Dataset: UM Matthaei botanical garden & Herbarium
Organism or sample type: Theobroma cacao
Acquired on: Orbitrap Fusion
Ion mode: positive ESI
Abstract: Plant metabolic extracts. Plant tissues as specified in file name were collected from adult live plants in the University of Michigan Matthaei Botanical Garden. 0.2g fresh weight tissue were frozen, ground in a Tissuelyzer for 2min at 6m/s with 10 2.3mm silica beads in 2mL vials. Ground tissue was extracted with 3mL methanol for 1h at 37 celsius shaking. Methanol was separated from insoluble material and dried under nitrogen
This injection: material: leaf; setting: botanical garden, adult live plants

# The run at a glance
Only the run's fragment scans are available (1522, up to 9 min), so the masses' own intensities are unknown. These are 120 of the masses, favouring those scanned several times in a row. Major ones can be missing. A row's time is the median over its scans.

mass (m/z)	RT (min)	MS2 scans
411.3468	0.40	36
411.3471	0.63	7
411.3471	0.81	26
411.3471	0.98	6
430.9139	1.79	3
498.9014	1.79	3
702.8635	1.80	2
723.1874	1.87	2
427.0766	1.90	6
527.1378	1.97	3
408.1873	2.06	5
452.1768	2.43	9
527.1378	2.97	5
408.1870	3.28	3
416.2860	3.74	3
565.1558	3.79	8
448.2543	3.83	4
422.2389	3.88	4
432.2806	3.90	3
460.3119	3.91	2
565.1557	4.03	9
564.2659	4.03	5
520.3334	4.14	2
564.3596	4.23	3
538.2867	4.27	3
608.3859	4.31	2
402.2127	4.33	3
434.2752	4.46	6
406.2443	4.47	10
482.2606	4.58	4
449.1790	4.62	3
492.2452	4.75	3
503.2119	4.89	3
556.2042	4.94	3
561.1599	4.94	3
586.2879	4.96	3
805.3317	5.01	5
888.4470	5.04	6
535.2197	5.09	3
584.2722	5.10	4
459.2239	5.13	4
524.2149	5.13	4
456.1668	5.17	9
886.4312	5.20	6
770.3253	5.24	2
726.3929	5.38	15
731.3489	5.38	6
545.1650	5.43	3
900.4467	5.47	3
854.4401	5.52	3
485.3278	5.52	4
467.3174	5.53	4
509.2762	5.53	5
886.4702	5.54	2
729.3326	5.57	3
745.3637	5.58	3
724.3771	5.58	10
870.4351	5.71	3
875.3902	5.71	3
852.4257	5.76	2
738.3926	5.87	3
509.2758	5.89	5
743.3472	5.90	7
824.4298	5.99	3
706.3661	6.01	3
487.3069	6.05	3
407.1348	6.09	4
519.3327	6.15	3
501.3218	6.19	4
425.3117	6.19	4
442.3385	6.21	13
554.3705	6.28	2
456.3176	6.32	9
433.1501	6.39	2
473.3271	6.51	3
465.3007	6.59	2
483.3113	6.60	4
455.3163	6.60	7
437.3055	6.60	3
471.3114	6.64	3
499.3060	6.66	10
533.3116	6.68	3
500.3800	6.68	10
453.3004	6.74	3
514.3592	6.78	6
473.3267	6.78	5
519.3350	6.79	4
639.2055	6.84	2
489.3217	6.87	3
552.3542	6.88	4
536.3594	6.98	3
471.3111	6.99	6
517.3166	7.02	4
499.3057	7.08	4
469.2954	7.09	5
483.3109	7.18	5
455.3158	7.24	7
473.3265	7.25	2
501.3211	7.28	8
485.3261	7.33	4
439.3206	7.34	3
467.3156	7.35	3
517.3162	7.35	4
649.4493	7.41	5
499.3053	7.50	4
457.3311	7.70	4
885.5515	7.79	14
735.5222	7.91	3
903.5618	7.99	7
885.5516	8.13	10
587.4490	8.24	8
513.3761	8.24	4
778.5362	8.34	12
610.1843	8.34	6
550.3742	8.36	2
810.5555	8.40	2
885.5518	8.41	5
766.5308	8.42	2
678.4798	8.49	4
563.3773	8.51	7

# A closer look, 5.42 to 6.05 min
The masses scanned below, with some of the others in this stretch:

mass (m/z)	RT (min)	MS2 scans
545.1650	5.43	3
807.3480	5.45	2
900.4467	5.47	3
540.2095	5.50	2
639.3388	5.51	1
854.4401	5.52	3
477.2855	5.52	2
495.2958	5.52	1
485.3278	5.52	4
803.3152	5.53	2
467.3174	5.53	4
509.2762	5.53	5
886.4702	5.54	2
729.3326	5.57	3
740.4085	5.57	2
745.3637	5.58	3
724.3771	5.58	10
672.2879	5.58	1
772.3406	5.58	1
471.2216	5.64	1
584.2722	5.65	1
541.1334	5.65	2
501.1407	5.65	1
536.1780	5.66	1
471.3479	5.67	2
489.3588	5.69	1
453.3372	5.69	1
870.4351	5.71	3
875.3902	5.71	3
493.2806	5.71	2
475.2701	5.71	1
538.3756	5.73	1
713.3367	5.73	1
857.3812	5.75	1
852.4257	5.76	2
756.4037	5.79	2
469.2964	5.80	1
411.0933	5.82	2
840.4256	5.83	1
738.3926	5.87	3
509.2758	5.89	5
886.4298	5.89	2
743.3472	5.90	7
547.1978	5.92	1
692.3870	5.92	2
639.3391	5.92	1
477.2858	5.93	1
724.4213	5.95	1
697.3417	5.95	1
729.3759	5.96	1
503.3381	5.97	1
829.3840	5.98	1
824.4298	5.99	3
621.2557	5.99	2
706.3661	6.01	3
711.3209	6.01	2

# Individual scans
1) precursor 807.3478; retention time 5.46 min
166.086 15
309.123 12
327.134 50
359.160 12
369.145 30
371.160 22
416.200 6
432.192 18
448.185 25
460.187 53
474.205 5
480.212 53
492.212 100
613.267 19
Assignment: [M+H]+ of C41H50N4O13; a weak lead is C=CC1=C(C)C(Cc2[nH]c(C3c4[nH]c(Cc5[nH]c(C=O)c(C)c5CCOC5OC(CO)C(O)C(O)C5O)c(C)c4C(=O)C3C(=O)OC)c(CCC(=O)O)c2C)NC1=O or something close to it. Confidence 0.59.
Fragment ions: 613.267 C34H37N4O7+ (loss of C7H14O6) | 492.212 C27H30N3O6+ | 480.212 C26H30N3O6+ | 460.187 C26H26N3O5+ | 448.185 C22H28N2O8+• | 432.192 C25H26N3O4+ | 371.160 C20H23N2O5+ | 369.145 C20H21N2O5+ | 359.160 C19H23N2O5+ | 327.134 C18H19N2O4+ | 309.123 C18H17N2O3+ | 166.086 C9H12NO2+

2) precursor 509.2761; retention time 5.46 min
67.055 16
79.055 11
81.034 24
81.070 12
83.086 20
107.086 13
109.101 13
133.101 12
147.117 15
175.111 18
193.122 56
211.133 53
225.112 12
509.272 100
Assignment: Fragments with one fitting formula: 147.117 C11H15+, 133.101 C10H13+, 109.101 C8H13+, 107.086 C8H11+, 83.086 C6H11+, 81.070 C6H9+, 81.034 C5H5O+, 79.055 C6H7+. Formula candidates: C27H41O9+, score 0.42; C22H46NaO9S+, score 0.19; C28H37N4O5+, score 0.09.

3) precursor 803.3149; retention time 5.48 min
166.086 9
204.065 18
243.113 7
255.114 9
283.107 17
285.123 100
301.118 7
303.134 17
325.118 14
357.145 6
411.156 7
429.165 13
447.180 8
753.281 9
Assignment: Best ion formula, uncertain: C41H47N4O13+. This scan alone may not settle the call. Confidence 0.72.
Fragment ions: 411.156 C22H23N2O6+ | 357.145 C19H21N2O5+ | 325.118 C18H17N2O4+ | 303.134 C16H19N2O4+ | 301.118 C16H17N2O4+ | 285.123 C16H17N2O3+ | 283.107 C16H15N2O3+ | 255.114 C15H15N2O2+ | 243.113 C14H15N2O2+ | 204.065 C11H10NO3+ | 166.086 C9H12NO2+

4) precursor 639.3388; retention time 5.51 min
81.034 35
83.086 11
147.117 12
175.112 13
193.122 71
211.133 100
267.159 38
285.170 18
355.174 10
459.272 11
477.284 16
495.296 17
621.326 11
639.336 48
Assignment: Best ion formula, uncertain: C33H51O12+. This ion alone may not settle the call. Confidence 0.59.
Fragment ions: 639.336 C33H51O12+ precursor | 621.326 C33H49O11+ (loss of H2O) | 495.296 C27H43O8+ (loss of C6H8O4) | 477.284 C27H41O7+ (loss of C6H10O5) | 285.170 C15H25O5+ | 267.159 C15H23O4+ | 211.133 C12H19O3+ | 193.122 C12H17O2+ | 175.112 C12H15O+ | 147.117 C11H15+ | 83.086 C6H11+ | 81.034 C5H5O+

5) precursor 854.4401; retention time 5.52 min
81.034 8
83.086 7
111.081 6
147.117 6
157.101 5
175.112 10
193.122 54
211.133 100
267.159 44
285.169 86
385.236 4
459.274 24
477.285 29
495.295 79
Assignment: Best ion formula, uncertain: C39H68NO19+. Confidence 0.68.
Fragment ions: 495.295 C27H43O8+ | 477.285 C27H41O7+ | 459.274 C27H39O6+ | 285.169 C15H25O5+ | 267.159 C15H23O4+ | 211.133 C12H19O3+ | 193.122 C12H17O2+ | 175.112 C12H15O+ | 157.101 C12H13+ | 147.117 C11H15+ | 111.081 C7H11O+ | 83.086 C6H11+ | 81.034 C5H5O+

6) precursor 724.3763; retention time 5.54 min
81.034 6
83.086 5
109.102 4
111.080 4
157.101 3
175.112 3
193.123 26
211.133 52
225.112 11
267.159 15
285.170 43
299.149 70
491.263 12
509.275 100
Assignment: Composition C33H58NO16+; not identified further. Confidence 0.94.
Fragment ions: 299.149 C15H23O6+ | 285.170 C15H25O5+ | 267.159 C15H23O4+ | 225.112 C12H17O4+ | 211.133 C12H19O3+ | 193.123 C12H17O2+ | 111.080 C7H11O+ | 109.102 C8H13+ | 83.086 C6H11+ | 81.034 C5H5O+

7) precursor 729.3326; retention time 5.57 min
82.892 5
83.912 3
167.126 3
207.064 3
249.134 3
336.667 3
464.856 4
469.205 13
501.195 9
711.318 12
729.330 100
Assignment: Best ion formula, uncertain: C33H54NaO16+. This ion alone may not settle the call.

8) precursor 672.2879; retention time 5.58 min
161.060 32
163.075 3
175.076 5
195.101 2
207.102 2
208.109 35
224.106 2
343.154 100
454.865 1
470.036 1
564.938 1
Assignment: Ion C31H46NO15+, likely [M+NH4]+ of C31H42O15; structure open. This scan alone may not settle the call. Confidence 0.73.
Fragment ions: 343.154 C20H23O5+ | 208.109 C12H16O3+• | 175.076 C11H11O2+ | 161.060 C10H9O2+

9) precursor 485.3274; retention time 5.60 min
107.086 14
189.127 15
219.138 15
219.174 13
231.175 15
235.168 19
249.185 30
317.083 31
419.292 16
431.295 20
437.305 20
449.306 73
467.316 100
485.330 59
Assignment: Neutral losses: H2O to 467.316, 2 H2O to 449.306, 3 H2O to 431.295. Fragments with one fitting formula: 107.086 C8H11+.

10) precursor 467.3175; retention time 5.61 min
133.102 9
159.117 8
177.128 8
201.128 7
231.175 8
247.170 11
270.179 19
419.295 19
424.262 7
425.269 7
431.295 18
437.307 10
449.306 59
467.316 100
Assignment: Best ion formula, uncertain: C30H43O4+. Confidence 0.51.
Fragment ions: 467.316 C30H43O4+ precursor | 449.306 C30H41O3+ (loss of H2O) | 437.307 C29H41O3+ (loss of CH2O) | 431.295 C30H39O2+ (loss of 2 H2O) | 425.269 C27H37O4+ (loss of C3H6) | 424.262 C27H36O4+• | 419.295 C29H39O2+ (loss of CH4O2) | 247.170 C16H23O2+ | 231.175 C16H23O+ | 201.128 C14H17O+ | 177.128 C12H17O+ | 159.117 C12H15+ | 133.102 C10H13+

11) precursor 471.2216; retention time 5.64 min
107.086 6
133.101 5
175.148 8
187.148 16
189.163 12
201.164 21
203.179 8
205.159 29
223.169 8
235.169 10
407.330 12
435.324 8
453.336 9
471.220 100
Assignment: Best ion formula, uncertain: C21H36NaO10+. This scan alone may not settle the call. Confidence 0.73.
Fragment ions: 471.220 C21H36NaO10+ precursor | 235.169 C15H23O2+ | 223.169 C14H23O2+ | 205.159 C14H21O+ | 203.179 C15H23+ | 201.164 C15H21+ | 189.163 C14H21+ | 187.148 C14H19+ | 175.148 C13H19+ | 133.101 C10H13+ | 107.086 C8H11+

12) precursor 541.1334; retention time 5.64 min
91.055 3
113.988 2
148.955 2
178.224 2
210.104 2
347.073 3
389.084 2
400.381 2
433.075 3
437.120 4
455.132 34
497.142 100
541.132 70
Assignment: Likely 6'-Malonyl-3-Glu Medicarpin (NMR), COc1ccc2c(c1)OC1c3ccc(OC4OC(COC(=O)CC(=O)O)C(O)C(O)C4O)cc3OCC21 or a close isomer (C25H26O12, [M+Na]+). Confidence 0.76. Likely class: Isoflavonoids.
Chance of each structure for C25H26O12 [M+Na]+: 6'-Malonyl-3-Glu Medicarpin (NMR), COc1ccc2c(c1)OC1c3ccc(OC4OC(COC(=O)CC(=O)O)C(O)C(O)C4O)cc3OCC21: 46% | COc1ccc2c(c1)OCC1c3ccc(OC4OC(COC(=O)CC(=O)O)C(O)C(O)C4O)cc3OC21 (in silico): 4% | none of these: 50%
Fragment ions: 541.132 C25H26NaO12+ precursor | 497.142 C24H26NaO10+ (loss of CO2) | 455.132 C22H24NaO9+ (loss of C3H2O3)

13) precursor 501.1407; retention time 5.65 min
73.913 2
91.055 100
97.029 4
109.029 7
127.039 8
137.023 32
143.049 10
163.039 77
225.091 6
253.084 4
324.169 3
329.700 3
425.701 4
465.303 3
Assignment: Fragments with one fitting formula: 127.039 C6H7O3+, 109.029 C6H5O2+, 91.055 C7H7+. Possible markers: 91.055 (benzyl or tropylium). Formula candidates: C25H25O11+, score 0.49.

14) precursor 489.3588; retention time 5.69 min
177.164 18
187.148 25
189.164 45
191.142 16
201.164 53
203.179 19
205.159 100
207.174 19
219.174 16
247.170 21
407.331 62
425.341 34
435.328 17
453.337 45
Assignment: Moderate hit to euscaphic acid, CC1CCC2(C(=O)O)CCC3(C)C(=CCC4C5(C)CC(O)C(O)C(C)(C)C5CCC43C)C2C1(C)O; C30H48O5 as [M+H]+. The formula is firmer than the structure. Could also be arjunic acid (CC1(C)CCC2(C(=O)O)CCC3(C)C(=CCC4C5(C)CC(O)C(O)C(C)(C)C5CCC43C)C2C1O).
Fragment ions: 453.337 C30H45O3+ (loss of 2 H2O) | 425.341 C29H45O2+ (loss of CH2O2 + H2O) | 407.331 C29H43O+ | 219.174 C15H23O+ | 207.174 C14H23O+ | 205.159 C14H21O+ | 201.164 C15H21+ | 189.164 C14H21+ | 187.148 C14H19+ | 177.164 C13H21+

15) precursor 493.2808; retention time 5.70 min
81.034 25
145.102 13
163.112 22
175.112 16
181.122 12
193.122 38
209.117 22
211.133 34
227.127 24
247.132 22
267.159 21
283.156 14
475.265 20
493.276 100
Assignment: Fragments with one fitting formula: 163.112 C11H15O+, 81.034 C5H5O+.

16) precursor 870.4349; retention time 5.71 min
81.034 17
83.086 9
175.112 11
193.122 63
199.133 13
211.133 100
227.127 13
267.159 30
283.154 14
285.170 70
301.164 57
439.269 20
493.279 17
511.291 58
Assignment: Best ion formula, uncertain: C39H68NO20+.
Fragment ions: 511.291 C27H43O9+ | 493.279 C27H41O8+ | 439.269 C24H39O7+ | 301.164 C15H25O6+ | 285.170 C15H25O5+ | 283.154 C15H23O5+ | 267.159 C15H23O4+ | 227.127 C12H19O4+ | 211.133 C12H19O3+ | 199.133 C11H19O3+ | 193.122 C12H17O2+ | 175.112 C12H15O+ | 83.086 C6H11+ | 81.034 C5H5O+

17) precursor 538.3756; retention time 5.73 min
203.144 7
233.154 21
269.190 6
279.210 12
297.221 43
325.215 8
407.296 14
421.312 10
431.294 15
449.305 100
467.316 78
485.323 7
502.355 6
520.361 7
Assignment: Best ion formula, uncertain: C30H52NO7+. This scan alone may not settle the call. Confidence 0.67.
Fragment ions: 502.355 C30H48NO5+ (loss of 2 H2O) | 467.316 C30H43O4+ | 449.305 C30H41O3+ | 407.296 C28H39O2+ | 279.210 C21H27+ | 269.190 C19H25O+ | 233.154 C15H21O2+ | 203.144 C14H19O+

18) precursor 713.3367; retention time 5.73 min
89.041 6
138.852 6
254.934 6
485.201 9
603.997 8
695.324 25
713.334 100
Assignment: Ion C33H54NaO15+, likely [M+Na]+ of C33H54O15; structure open. This ion alone may not settle the call. Confidence 0.76.
Fragment ions: 713.334 C33H54NaO15+ precursor | 695.324 C33H52NaO14+ (loss of H2O)

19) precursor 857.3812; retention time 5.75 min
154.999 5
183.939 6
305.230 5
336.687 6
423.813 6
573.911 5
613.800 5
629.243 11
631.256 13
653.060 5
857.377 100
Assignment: Best ion formula, uncertain: C39H62NaO19+. This ion alone may not settle the call.

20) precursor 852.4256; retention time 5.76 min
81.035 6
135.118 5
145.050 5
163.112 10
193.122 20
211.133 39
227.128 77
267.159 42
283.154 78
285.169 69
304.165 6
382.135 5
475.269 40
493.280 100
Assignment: Best ion formula, uncertain: C39H66NO19+. Confidence 0.74.
Fragment ions: 493.280 C27H41O8+ | 475.269 C27H39O7+ | 382.135 C14H24NO11+ | 285.169 C15H25O5+ | 283.154 C15H23O5+ | 267.159 C15H23O4+ | 227.128 C12H19O4+ | 211.133 C12H19O3+ | 193.122 C12H17O2+ | 163.112 C11H15O+ | 145.050 C6H9O4+ | 135.118 C10H15+ | 81.035 C5H5O+

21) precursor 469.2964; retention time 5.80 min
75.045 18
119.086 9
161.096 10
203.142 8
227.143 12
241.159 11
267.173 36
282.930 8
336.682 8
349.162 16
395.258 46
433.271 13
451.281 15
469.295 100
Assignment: Best ion formula, uncertain: C29H41O5+. This scan alone may not settle the call.

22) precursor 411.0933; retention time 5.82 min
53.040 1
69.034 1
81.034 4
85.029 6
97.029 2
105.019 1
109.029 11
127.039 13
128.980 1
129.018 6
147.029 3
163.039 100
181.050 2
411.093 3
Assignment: Composition C18H19O11+; not identified further. Confidence 0.99.
Fragment ions: 411.093 C18H19O11+ precursor | 163.039 C9H7O3+ | 129.018 C5H5O4+ | 127.039 C6H7O3+ | 109.029 C6H5O2+ | 85.029 C4H5O2+

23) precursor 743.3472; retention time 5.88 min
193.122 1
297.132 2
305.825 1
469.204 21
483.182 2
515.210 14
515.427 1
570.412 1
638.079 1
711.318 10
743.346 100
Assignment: Best ion formula, uncertain: C34H56NaO16+. Confidence 0.56.
Fragment ions: 743.346 C34H56NaO16+ precursor | 711.318 C33H52NaO15+ (loss of CH4O) | 515.210 C22H36NaO12+ | 469.204 C21H34NaO10+ | 297.132 C13H22NaO6+ | 193.122 C12H17O2+

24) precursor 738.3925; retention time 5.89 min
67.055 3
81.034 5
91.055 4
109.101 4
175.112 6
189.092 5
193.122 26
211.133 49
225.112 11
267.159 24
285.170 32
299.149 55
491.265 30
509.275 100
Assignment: Best ion formula, uncertain: C34H60NO16+. Confidence 0.64.
Fragment ions: 299.149 C15H23O6+ | 285.170 C15H25O5+ | 267.159 C15H23O4+ | 225.112 C12H17O4+ | 211.133 C12H19O3+ | 193.122 C12H17O2+ | 189.092 C12H13O2+ | 175.112 C12H15O+ | 81.034 C5H5O+

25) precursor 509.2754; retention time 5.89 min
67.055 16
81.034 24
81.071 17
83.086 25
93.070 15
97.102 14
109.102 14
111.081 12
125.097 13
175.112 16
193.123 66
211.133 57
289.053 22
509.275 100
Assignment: Best ion formula, uncertain: C27H41O9+. Confidence 0.79.
Fragment ions: 509.275 C27H41O9+ precursor | 211.133 C12H19O3+ | 193.123 C12H17O2+ | 175.112 C12H15O+ | 125.097 C8H13O+ | 111.081 C7H11O+ | 109.102 C8H13+ | 97.102 C7H13+ | 93.070 C7H9+ | 83.086 C6H11+ | 81.071 C6H9+ | 81.034 C5H5O+ | 67.055 C5H7+

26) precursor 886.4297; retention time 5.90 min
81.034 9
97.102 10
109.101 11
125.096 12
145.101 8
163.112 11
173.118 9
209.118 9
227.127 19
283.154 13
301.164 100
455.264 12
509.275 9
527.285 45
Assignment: Best ion formula, uncertain: C39H68NO21+. This ion alone may not settle the call. Confidence 0.55.
Fragment ions: 527.285 C27H43O10+ | 509.275 C27H41O9+ | 455.264 C24H39O8+ | 301.164 C15H25O6+ | 283.154 C15H23O5+ | 227.127 C12H19O4+ | 209.118 C12H17O3+ | 173.118 C9H17O3+ | 163.112 C11H15O+ | 145.101 C11H13+ | 125.096 C8H13O+ | 109.101 C8H13+ | 97.102 C7H13+ | 81.034 C5H5O+

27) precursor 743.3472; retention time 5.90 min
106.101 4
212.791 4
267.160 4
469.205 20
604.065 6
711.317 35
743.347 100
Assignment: Best ion formula, uncertain: C34H56NaO16+.

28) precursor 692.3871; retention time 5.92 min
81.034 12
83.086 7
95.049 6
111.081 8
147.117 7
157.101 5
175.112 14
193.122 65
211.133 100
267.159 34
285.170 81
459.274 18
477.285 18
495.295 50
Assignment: Likely the lipid MGDG 24:4;O4 (C33H54O14, [M+NH4]+). Confidence 0.80.
Fragment ions: 495.295 C27H43O8+ (loss of C6H15NO6) | 285.170 C15H25O5+ | 267.159 C15H23O4+ | 211.133 C12H19O3+ | 193.122 C12H17O2+ | 175.112 C12H15O+ | 157.101 C12H13+ | 147.117 C11H15+ | 111.081 C7H11O+ | 95.049 C6H7O+ | 83.086 C6H11+ | 81.034 C5H5O+

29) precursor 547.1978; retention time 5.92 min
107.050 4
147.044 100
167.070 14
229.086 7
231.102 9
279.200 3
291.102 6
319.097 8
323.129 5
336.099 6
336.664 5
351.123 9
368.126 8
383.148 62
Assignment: Composition C31H31O9+; not identified further. Confidence 0.92.
Fragment ions: 383.148 C22H23O6+ (loss of C9H8O3) | 351.123 C21H19O5+ (loss of C10H12O4) | 323.129 C20H19O4+ | 319.097 C20H15O4+ | 291.102 C19H15O3+ | 231.102 C14H15O3+ | 229.086 C14H13O3+ | 167.070 C9H11O3+ | 147.044 C9H7O2+

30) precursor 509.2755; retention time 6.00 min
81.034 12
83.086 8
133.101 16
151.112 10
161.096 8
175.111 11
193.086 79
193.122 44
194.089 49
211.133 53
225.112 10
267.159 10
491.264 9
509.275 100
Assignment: Best ion formula, uncertain: C27H41O9+. Confidence 0.79.
Fragment ions: 509.275 C27H41O9+ precursor | 491.264 C27H39O8+ (loss of H2O) | 267.159 C15H23O4+ | 225.112 C12H17O4+ | 211.133 C12H19O3+ | 193.122 C12H17O2+ | 193.086 C11H13O3+ | 175.111 C12H15O+ | 161.096 C11H13O+ | 151.112 C10H15O+ | 133.101 C10H13+ | 83.086 C6H11+ | 81.034 C5H5O+

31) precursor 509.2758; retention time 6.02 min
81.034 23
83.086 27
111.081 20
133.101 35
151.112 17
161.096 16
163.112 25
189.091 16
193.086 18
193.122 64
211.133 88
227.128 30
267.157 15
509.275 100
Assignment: Best ion formula, uncertain: C27H41O9+. Confidence 0.79.
Fragment ions: 509.275 C27H41O9+ precursor | 227.128 C12H19O4+ | 211.133 C12H19O3+ | 193.122 C12H17O2+ | 193.086 C11H13O3+ | 189.091 C12H13O2+ | 163.112 C11H15O+ | 161.096 C11H13O+ | 151.112 C10H15O+ | 133.101 C10H13+ | 111.081 C7H11O+ | 83.086 C6H11+ | 81.034 C5H5O+

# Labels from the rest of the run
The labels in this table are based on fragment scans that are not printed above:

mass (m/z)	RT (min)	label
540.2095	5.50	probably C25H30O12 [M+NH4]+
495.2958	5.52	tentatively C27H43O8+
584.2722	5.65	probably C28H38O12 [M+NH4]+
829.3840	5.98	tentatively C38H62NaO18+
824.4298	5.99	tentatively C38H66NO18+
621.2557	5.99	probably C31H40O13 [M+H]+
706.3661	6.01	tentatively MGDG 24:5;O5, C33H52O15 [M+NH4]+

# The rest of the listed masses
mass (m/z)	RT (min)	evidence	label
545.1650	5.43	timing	probably [M+Na]+ of the molecule that gives 540.2095 (C25H30O12)
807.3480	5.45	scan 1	tentatively C=CC1=C(C)C(Cc2[nH]c(C3c4[nH]c(Cc5[nH]c(C=O)c(C)c5CCOC5OC(CO)C(O)C(O)C5O)c(C)c4C(=O)C3C(=O)OC)c(CCC(=O)O)c2C)NC1=O or an isomer, C41H50N4O13 [M+H]+
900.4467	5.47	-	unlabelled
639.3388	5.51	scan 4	tentatively C33H51O12+
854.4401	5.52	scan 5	tentatively C39H68NO19+
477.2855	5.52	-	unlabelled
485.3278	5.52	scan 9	unlabelled
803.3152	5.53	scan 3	tentatively C41H47N4O13+
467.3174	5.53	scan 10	tentatively C30H43O4+
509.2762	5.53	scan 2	unlabelled
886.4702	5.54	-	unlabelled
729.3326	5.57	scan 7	tentatively C33H54NaO16+
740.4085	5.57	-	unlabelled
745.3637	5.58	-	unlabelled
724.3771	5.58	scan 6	C33H58NO16+
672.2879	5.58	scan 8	probably C31H42O15 [M+NH4]+
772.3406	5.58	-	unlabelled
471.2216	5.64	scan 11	tentatively C21H36NaO10+
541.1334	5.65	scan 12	likely 6'-Malonyl-3-Glu Medicarpin (NMR) or an isomer, C25H26O12 [M+Na]+
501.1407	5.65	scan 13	unlabelled
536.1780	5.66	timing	probably [M+NH4]+ of the molecule that gives 541.1334 (likely 6'-Malonyl-3-Glu Medicarpin (NMR) or an isomer)
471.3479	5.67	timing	probably [M+H-H2O]+ of the molecule that gives 489.3588 (tentatively euscaphic acid or an isomer)
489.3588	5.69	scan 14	tentatively euscaphic acid or an isomer, C30H48O5 [M+H]+
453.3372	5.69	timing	probably [M+H-2H2O]+ of the molecule that gives 489.3588 (tentatively euscaphic acid or an isomer)
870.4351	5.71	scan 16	tentatively C39H68NO20+
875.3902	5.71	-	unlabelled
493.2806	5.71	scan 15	unlabelled
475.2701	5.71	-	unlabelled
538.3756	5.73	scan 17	tentatively C30H52NO7+
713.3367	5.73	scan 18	probably C33H54O15 [M+Na]+
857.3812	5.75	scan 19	tentatively C39H62NaO19+
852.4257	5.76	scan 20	tentatively C39H66NO19+
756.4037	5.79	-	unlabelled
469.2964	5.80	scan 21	tentatively C29H41O5+
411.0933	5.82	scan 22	C18H19O11+
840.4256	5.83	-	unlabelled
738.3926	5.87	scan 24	tentatively C34H60NO16+
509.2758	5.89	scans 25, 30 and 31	tentatively C27H41O9+
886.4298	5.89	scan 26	tentatively C39H68NO21+
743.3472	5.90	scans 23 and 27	tentatively C34H56NaO16+
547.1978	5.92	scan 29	C31H31O9+
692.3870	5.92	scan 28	likely MGDG 24:4;O4, C33H54O14 [M+NH4]+
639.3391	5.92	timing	probably [M+H-2H2O]+ of the molecule that gives 692.3870 (likely MGDG 24:4;O4)
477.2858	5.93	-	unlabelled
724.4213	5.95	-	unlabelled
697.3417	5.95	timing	probably [M+Na]+ of the molecule that gives 692.3870 (likely MGDG 24:4;O4)
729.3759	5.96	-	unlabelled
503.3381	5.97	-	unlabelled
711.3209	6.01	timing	probably [M+Na]+ of the molecule that gives 706.3661 (tentatively MGDG 24:5;O5)

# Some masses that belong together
- At 5.50 min, 2 masses probably come from one molecule, C25H30O12: 540.2095 [M+NH4]+ and 545.1650 [M+Na]+.
- At 5.65 min, 2 masses probably come from one molecule, likely 6'-Malonyl-3-Glu Medicarpin (NMR) or an isomer (C25H26O12): 541.1334 [M+Na]+ and 536.1780 [M+NH4]+.
- At 5.69 min, 3 masses probably come from one molecule, tentatively euscaphic acid or an isomer (C30H48O5): 489.3588 [M+H]+, 471.3479 [M+H-H2O]+ and 453.3372 [M+H-2H2O]+.
- At 5.92 min, 3 masses probably come from one molecule, likely MGDG 24:4;O4 (C33H54O14): 692.3870 [M+NH4]+, 697.3417 [M+Na]+ and 639.3391 [M+H-2H2O]+.
- At 6.01 min, 2 masses probably come from one molecule, tentatively MGDG 24:5;O5 (C33H52O15): 706.3661 [M+NH4]+ and 711.3209 [M+Na]+.